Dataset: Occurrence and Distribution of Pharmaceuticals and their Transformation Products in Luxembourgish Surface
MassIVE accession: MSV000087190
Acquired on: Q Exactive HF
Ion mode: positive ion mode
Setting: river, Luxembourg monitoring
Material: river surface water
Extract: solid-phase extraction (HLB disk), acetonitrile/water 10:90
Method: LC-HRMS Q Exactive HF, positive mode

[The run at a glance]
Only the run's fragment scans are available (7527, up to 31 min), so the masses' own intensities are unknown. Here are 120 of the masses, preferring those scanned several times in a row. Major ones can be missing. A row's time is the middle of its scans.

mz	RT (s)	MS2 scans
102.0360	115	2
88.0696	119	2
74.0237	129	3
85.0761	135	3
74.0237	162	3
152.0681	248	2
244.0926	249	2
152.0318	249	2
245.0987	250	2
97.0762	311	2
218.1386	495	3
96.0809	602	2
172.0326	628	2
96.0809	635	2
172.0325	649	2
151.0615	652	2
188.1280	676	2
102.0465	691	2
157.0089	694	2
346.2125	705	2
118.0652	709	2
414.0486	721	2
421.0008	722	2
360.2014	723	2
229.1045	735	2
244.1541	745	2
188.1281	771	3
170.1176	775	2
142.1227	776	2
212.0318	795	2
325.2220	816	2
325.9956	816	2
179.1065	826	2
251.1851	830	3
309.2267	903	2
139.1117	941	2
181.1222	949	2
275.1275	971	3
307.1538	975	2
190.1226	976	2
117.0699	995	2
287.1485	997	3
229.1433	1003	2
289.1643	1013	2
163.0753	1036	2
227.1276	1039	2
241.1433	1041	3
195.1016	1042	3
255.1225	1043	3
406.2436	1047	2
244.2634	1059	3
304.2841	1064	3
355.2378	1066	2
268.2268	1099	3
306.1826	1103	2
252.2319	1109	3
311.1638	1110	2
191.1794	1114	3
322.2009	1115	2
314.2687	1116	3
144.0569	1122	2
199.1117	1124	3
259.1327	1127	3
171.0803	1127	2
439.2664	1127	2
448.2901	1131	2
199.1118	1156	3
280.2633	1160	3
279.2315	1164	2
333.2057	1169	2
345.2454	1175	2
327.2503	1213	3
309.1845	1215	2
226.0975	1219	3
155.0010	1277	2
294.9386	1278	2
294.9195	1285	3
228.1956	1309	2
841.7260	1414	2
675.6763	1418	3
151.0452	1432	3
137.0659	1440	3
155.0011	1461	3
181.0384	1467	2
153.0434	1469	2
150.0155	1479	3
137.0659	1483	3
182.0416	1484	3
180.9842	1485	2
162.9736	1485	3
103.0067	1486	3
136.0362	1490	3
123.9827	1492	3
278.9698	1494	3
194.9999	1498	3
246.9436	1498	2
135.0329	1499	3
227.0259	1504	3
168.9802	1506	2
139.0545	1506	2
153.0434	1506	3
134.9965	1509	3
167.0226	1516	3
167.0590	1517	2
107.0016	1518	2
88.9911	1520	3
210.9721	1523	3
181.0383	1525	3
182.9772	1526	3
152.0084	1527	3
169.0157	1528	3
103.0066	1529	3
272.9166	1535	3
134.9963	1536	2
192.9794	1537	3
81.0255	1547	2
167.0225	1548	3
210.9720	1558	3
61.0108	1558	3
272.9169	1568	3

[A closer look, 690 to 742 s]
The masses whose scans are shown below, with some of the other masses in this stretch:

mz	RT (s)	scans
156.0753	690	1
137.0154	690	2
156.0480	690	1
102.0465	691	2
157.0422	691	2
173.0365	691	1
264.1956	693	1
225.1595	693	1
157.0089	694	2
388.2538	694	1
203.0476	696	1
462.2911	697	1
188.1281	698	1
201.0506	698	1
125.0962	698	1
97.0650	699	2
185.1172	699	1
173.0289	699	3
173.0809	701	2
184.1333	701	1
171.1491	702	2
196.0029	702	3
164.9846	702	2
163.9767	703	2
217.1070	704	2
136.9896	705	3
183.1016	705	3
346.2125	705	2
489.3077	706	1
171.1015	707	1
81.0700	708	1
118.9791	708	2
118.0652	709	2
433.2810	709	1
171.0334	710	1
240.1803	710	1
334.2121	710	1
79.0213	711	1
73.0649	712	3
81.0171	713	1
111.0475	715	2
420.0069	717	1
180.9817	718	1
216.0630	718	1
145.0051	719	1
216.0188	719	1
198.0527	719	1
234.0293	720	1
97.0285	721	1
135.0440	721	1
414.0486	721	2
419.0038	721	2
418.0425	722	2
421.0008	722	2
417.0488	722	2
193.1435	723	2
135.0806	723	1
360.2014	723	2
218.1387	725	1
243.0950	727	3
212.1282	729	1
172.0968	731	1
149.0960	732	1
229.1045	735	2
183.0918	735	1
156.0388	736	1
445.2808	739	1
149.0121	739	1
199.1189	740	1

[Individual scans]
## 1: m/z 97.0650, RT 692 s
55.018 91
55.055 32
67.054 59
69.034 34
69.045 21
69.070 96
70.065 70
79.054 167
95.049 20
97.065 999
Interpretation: Losses from the precursor: H2O to 79.054, CO to 69.070, CH2O to 67.054, C3H6 to 55.018. By mass alone: 79.054 C6H7+, 69.070 C5H9+, 69.034 C4H5O+, 67.054 C5H7+, 55.018 C3H3O+. No formula scored well. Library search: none.

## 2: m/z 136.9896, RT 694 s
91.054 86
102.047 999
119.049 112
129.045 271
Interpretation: No formula scored well. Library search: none.

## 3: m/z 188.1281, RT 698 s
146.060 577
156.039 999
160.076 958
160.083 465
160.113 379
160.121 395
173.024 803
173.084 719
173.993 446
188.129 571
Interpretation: Composition C9H18NO3+; not identified further. A better scan would help confirm this.

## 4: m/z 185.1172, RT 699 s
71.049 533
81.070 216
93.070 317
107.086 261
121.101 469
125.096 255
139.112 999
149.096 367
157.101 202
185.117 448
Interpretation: Composition C10H17O3+; not identified further.

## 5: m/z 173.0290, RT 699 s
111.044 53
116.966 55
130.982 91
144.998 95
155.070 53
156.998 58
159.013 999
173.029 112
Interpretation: No formula scored well. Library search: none.

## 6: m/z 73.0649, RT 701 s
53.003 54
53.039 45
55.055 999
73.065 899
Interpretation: Losses from the precursor: H2O to 55.055. C4H9O+; most likely C4H8O as [M+H]+. No structure assigned.
Possible structures for C4H8O [M+H]+ (probability):
Butanone, CCC(C)=O, p=0.47
2-methylpropanal, CC(C)C=O, p=0.11
other, p=0.42

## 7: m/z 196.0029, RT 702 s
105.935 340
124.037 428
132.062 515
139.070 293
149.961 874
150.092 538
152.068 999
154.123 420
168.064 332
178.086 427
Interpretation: Reads as iron adduct ion (FeC4H12O5+). A better scan would help confirm this.

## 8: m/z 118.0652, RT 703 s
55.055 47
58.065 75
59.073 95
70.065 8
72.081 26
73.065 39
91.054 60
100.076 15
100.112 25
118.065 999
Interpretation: Losses from the precursor: HCN to 91.054. Composition C8H8N+; not identified further.

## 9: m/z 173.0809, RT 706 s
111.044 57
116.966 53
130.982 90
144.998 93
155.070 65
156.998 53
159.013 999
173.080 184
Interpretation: Composition C8H13O4+; not identified further. Possibly formed in the source. Some main peaks are unassigned, so the spectrum may be mixed.

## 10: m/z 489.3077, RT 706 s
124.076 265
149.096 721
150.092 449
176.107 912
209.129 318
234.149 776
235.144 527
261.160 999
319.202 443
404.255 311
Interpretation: Fragments: 261.160 C15H21N2O2+, 176.107 C11H14NO+. Tentative composition C26H41N4O5+.

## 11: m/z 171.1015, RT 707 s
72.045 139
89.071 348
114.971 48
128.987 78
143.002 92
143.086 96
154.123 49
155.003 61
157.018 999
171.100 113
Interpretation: Composition C9H15O3+; not identified further. A better scan would help confirm this. Some main peaks are unassigned, so the spectrum may be mixed.

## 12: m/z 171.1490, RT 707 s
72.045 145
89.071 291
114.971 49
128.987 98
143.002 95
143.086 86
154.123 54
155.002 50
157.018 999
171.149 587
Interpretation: Fragments: 154.123 C9H16NO+, 89.071 C3H9N2O+, 72.045 C3H6NO+. Tentative composition C9H19N2O+.

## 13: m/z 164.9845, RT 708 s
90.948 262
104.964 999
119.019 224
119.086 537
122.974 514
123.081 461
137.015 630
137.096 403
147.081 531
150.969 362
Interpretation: Reads as iron adduct ion (FeC3H9O4+). A better scan would help confirm this.

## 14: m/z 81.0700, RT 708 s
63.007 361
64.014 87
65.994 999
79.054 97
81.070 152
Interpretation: Composition C6H9+; not identified further. Possibly formed in the source.

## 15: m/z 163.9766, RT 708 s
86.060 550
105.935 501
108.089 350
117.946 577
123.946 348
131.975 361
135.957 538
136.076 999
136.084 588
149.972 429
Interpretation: Reads as inorganic or metal-containing ion.

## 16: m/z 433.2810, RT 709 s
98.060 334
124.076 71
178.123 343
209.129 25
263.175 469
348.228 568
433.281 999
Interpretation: Assigned ions: 348.228 C19H30N3O3+, 263.175 C15H23N2O2+. [M+H]+ of C23H36N4O4, probably O=C1CCCN1CCC(CC(CCN1CCCC1=O)N1CCCC1=O)N1CCCC1=O.
Possible structures for C23H36N4O4 [M+H]+ (probability):
O=C1CCCN1CCC(CC(CCN1CCCC1=O)N1CCCC1=O)N1CCCC1=O, p=0.70
other, p=0.30

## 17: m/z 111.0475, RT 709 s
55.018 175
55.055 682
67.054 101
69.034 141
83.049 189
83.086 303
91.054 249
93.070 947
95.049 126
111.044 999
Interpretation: No formula scored well. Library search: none.

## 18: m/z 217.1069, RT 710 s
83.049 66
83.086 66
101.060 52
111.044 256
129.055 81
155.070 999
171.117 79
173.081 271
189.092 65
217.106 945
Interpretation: Fragments: 173.081 C8H13O4+, 155.070 C8H11O3+, 129.055 C6H9O3+, 111.044 C6H7O2+, 83.086 C6H11+, 83.049 C5H7O+. Tentatively Lactone G (AA-DEG), O=C1CCCCC(=O)OCCOCCO1 or a related isomer (C10H16O5, [M+H]+).
Possible structures for C10H16O5 [M+H]+ (probability):
Lactone G (AA-DEG), O=C1CCCCC(=O)OCCOCCO1, p=0.46
other, p=0.54

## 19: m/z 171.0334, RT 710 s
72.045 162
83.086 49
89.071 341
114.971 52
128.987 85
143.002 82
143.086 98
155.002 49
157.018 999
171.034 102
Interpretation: Reads as calcium adduct ion (CaC7H10NNa+).

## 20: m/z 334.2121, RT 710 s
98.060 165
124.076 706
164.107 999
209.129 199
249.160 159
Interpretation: Fragment formulas: 249.160 C14H21N2O2+, 209.129 C11H17N2O2+, 164.107 C10H14NO+, 124.076 C7H10NO+, 98.060 C5H8NO+. C18H28N3O3+; most likely C18H27N3O3 as [M+H]+. No structure assigned.
Possible structures for C18H27N3O3 [M+H]+ (probability):
O=C1CCCN1C=CCC(CCN1CCCC1=O)N1CCCC1=O (in silico), p=0.07
O=C1CCCN1C1CC(N2CCCC2=O)CC(N2CCCC2=O)C1 (in silico), p=0.03
other, p=0.90

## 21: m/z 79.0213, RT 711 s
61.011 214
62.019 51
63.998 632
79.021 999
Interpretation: Losses from the precursor: H2O to 61.011. C2H6OS, seen as [M+H]+; assigned to Dimethyl sulfoxide, C[S+](C)[O-].
Possible structures for C2H6OS [M+H]+ (probability):
Dimethyl sulfoxide, C[S+](C)[O-], p=0.90
other, p=0.10

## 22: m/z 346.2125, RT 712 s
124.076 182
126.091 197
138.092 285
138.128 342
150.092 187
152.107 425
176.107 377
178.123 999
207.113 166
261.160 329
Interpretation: Formula candidates: C19H28N3O3+, score 0.71. The first would be C19H27N3O3 as [M+H]+. Under C19H28N3O3+: assigned ions: 178.123 C11H16NO+, 152.107 C9H14NO+. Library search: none.

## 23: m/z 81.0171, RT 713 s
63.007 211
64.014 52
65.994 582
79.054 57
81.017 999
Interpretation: Losses from the precursor: H2O to 63.007. No formula scored well. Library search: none.

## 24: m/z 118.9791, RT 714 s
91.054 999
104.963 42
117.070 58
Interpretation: No formula scored well. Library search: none.

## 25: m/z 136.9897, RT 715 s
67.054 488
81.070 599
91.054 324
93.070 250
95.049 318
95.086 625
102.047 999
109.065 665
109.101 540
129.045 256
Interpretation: No formula scored well. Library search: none.

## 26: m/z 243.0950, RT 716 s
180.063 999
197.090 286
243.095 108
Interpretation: Losses from the precursor: CH2O2 to 197.090. Assigned ions: 197.090 C7H12F3N2O+, 180.063 C7H9F3NO+. Tentatively N(6)-trifluoroacetyl-lysine, NC(CCCCNC(=O)C(F)(F)F)C(=O)O (C8H13F3N2O3, [M+H]+).
Possible structures for C8H13F3N2O3 [M+H]+ (probability):
N(6)-trifluoroacetyl-lysine, NC(CCCCNC(=O)C(F)(F)F)C(=O)O, p=0.64
other, p=0.36

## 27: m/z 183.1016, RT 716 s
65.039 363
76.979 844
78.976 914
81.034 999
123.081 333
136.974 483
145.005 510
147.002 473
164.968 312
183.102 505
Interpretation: Losses from the precursor: C2H4O2 to 123.081. Fragment formulas: 81.034 C5H5O+, 65.039 C5H5+. C10H15O3+; most likely C10H14O3 as [M+H]+. No structure assigned.

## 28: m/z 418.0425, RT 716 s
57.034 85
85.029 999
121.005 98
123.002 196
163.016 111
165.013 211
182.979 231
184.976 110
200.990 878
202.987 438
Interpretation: By mass alone: 85.029 C4H5O2+, 57.034 C3H5O+. No formula scored well. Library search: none.

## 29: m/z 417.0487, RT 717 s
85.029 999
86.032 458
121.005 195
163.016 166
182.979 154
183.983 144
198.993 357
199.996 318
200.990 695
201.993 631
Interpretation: By mass alone: 85.029 C4H5O2+. No formula scored well. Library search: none.

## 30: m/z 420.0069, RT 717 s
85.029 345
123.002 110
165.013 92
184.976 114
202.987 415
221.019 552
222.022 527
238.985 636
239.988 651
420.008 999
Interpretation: [M+Na]+ of C12H19Cl3O8; probably Sucralose, OCC1OC(OC2(CCl)OC(CCl)C(O)C2O)C(O)C(O)C1Cl or a near isomer. What was isolated is the M+1 isotope of that ion.

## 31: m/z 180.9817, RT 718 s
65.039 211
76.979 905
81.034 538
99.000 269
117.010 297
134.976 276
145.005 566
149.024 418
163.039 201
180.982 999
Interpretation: Losses from the precursor: HCl to 145.005, CH2O2 to 134.976. Fragments: 145.005 C6H6ClO2+, 134.976 C5H5Cl2+, 117.010 C5H6ClO+, 99.000 C5H4Cl+, 81.034 C5H5O+, 76.979 C2H2ClO+. Tentative composition C6H7Cl2O2+.
Possible structures for C6H6Cl2O2 [M+H]+ (probability):
1,6-dichlorohex-3-ene-2,5-dione, O=C(C=CC(=O)CCl)CCl, p=0.36
4-chlorobut-2-ynyl 2-chloroacetate, O=C(CCl)OCC#CCCl, p=0.04
4-(chloromethyl)-3-(chloromethylidene)oxolan-2-one, O=C1OCC(CCl)C1=CCl, p=0.03
other, p=0.57

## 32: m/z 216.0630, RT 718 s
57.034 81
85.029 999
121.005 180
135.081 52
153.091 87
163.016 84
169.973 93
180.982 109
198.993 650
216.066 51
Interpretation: By mass alone: 135.081 C9H11O+, 85.029 C4H5O2+, 57.034 C3H5O+. No formula scored well. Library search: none.

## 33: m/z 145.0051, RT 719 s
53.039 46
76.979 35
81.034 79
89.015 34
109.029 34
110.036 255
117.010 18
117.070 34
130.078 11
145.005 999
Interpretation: Assigned product ions: 81.034 C5H5O+, 53.039 C4H5+. Composition C6H6ClO2+; not identified further. Possibly formed in the source.

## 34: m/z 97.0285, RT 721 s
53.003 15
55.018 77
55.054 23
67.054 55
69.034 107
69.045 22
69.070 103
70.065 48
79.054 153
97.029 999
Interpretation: Losses from the precursor: CO to 69.034, C2H2O to 55.018. By mass alone: 69.034 C4H5O+, 55.018 C3H3O+. No formula scored well. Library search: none.

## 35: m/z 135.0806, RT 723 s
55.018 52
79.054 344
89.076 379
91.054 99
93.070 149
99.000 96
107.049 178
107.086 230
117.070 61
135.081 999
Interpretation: Losses from the precursor: H2O to 117.070, CO to 107.086, C2H4 to 107.049, C2H2O to 93.070. Peaks explained: 117.070 C9H9+, 107.086 C8H11+, 107.049 C7H7O+, 93.070 C7H9+, 91.054 C7H7+, 79.054 C6H7+. Composition C9H11O+; not identified further.

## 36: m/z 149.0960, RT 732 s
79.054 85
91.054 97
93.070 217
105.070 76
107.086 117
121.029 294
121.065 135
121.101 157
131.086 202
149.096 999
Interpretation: Losses from the precursor: H2O to 131.086, CO to 121.101, C2H4 to 121.065, C2H2O to 107.086. Assigned product ions: 131.086 C10H11+, 121.101 C9H13+, 121.065 C8H9O+, 93.070 C7H9+. Composition C10H13O+; not identified further.

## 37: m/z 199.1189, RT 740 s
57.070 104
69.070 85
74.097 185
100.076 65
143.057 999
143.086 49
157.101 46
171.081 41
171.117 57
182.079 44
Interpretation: Assigned product ions: 143.057 C4H7N4O2+, 74.097 C4H12N+, 57.070 C4H9+. C8H15N4O2+; most likely C8H14N4O2 as [M+H]+. No structure assigned.
Possible structures for C8H14N4O2 [M+H]+ (probability):
Terbuthylazine-TP CSCD648241 (LM6), Cn1c(=O)nc(NC(C)(C)C)[nH]c1=O, p=0.10
other, p=0.90

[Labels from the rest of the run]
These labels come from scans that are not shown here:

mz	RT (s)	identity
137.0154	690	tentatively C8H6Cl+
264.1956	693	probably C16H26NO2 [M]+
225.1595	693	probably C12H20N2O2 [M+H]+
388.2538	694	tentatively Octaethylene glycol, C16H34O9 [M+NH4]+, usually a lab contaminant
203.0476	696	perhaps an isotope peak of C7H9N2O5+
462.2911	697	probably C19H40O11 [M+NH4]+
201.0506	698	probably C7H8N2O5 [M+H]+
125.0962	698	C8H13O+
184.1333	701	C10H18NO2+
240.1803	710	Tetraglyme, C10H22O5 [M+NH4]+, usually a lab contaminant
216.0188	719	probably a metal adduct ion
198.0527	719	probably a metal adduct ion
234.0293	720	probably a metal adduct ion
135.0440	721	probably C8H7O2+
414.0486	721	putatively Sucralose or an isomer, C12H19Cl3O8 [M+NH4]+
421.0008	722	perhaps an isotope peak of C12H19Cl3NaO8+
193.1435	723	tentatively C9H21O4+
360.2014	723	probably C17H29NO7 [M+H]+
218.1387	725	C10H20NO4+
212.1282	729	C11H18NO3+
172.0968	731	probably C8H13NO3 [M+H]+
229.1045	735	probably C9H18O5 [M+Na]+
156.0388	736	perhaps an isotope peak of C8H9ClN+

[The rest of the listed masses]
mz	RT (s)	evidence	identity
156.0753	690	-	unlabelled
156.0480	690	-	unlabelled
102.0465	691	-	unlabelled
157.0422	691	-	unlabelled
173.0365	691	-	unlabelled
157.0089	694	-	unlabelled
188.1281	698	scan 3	probably C9H18NO3+
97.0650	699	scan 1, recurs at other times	unlabelled (perhaps background, or a peak's tail)
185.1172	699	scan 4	C10H17O3+
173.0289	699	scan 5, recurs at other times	unlabelled (perhaps background, or a peak's tail)
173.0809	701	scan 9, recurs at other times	probably C8H13O4+ (the spectrum may be mixed) (perhaps background, or a peak's tail)
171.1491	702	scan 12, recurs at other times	tentatively C9H19N2O+ (perhaps background, or a peak's tail)
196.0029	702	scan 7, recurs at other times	probably an iron adduct ion (perhaps background, or a peak's tail)
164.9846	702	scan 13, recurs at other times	probably an iron adduct ion (perhaps background, or a peak's tail)
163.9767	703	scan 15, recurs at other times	probably an inorganic or metal-containing ion (perhaps background, or a peak's tail)
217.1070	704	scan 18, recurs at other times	tentatively Lactone G (AA-DEG) or an isomer, C10H16O5 [M+H]+, usually a lab contaminant (perhaps background, or a peak's tail)
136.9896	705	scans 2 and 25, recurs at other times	unlabelled (perhaps background, or a peak's tail)
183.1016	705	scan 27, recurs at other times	probably C10H14O3 [M+H]+ (perhaps background, or a peak's tail)
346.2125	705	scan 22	unlabelled
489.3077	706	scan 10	tentatively C26H41N4O5+
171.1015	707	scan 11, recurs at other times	probably C9H15O3+ (the spectrum may be mixed) (perhaps background, or a peak's tail)
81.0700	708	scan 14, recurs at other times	probably C6H9+ (perhaps background, or a peak's tail)
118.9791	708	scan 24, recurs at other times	unlabelled (perhaps background, or a peak's tail)
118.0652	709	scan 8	probably C8H8N+
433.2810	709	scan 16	likely O=C1CCCN1CCC(CC(CCN1CCCC1=O)N1CCCC1=O)N1CCCC1=O, C23H36N4O4 [M+H]+, usually a lab contaminant
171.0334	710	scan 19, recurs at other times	probably a calcium adduct ion (perhaps background, or a peak's tail)
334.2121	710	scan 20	probably C18H27N3O3 [M+H]+
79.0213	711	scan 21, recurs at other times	Dimethyl sulfoxide, C2H6OS [M+H]+, usually a lab contaminant (perhaps background, or a peak's tail)
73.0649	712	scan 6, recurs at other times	probably C4H8O [M+H]+ (perhaps background, or a peak's tail)
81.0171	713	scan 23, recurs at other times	unlabelled (perhaps background, or a peak's tail)
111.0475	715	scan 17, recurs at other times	unlabelled (perhaps background, or a peak's tail)
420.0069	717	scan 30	perhaps an isotope peak of C12H19Cl3NaO8+
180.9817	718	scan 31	tentatively C6H7Cl2O2+
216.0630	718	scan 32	unlabelled
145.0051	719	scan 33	C6H6ClO2+
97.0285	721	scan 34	unlabelled
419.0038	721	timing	probably [M+Na]+ of the molecule that gives 414.0486 (putatively Sucralose or an isomer)
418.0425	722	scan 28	unlabelled
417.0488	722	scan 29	unlabelled
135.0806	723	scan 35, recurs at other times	C9H11O+ (perhaps background, or a peak's tail)
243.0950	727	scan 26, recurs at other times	tentatively N(6)-trifluoroacetyl-lysine, C8H13F3N2O3 [M+H]+ (perhaps background, or a peak's tail)
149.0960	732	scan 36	C10H13O+
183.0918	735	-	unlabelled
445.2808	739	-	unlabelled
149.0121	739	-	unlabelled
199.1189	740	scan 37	probably C8H14N4O2 [M+H]+

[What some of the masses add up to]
- At 721 s, 2 masses probably come from one molecule, putatively Sucralose or an isomer (C12H19Cl3O8): 414.0486 [M+NH4]+ and 419.0038 [M+Na]+.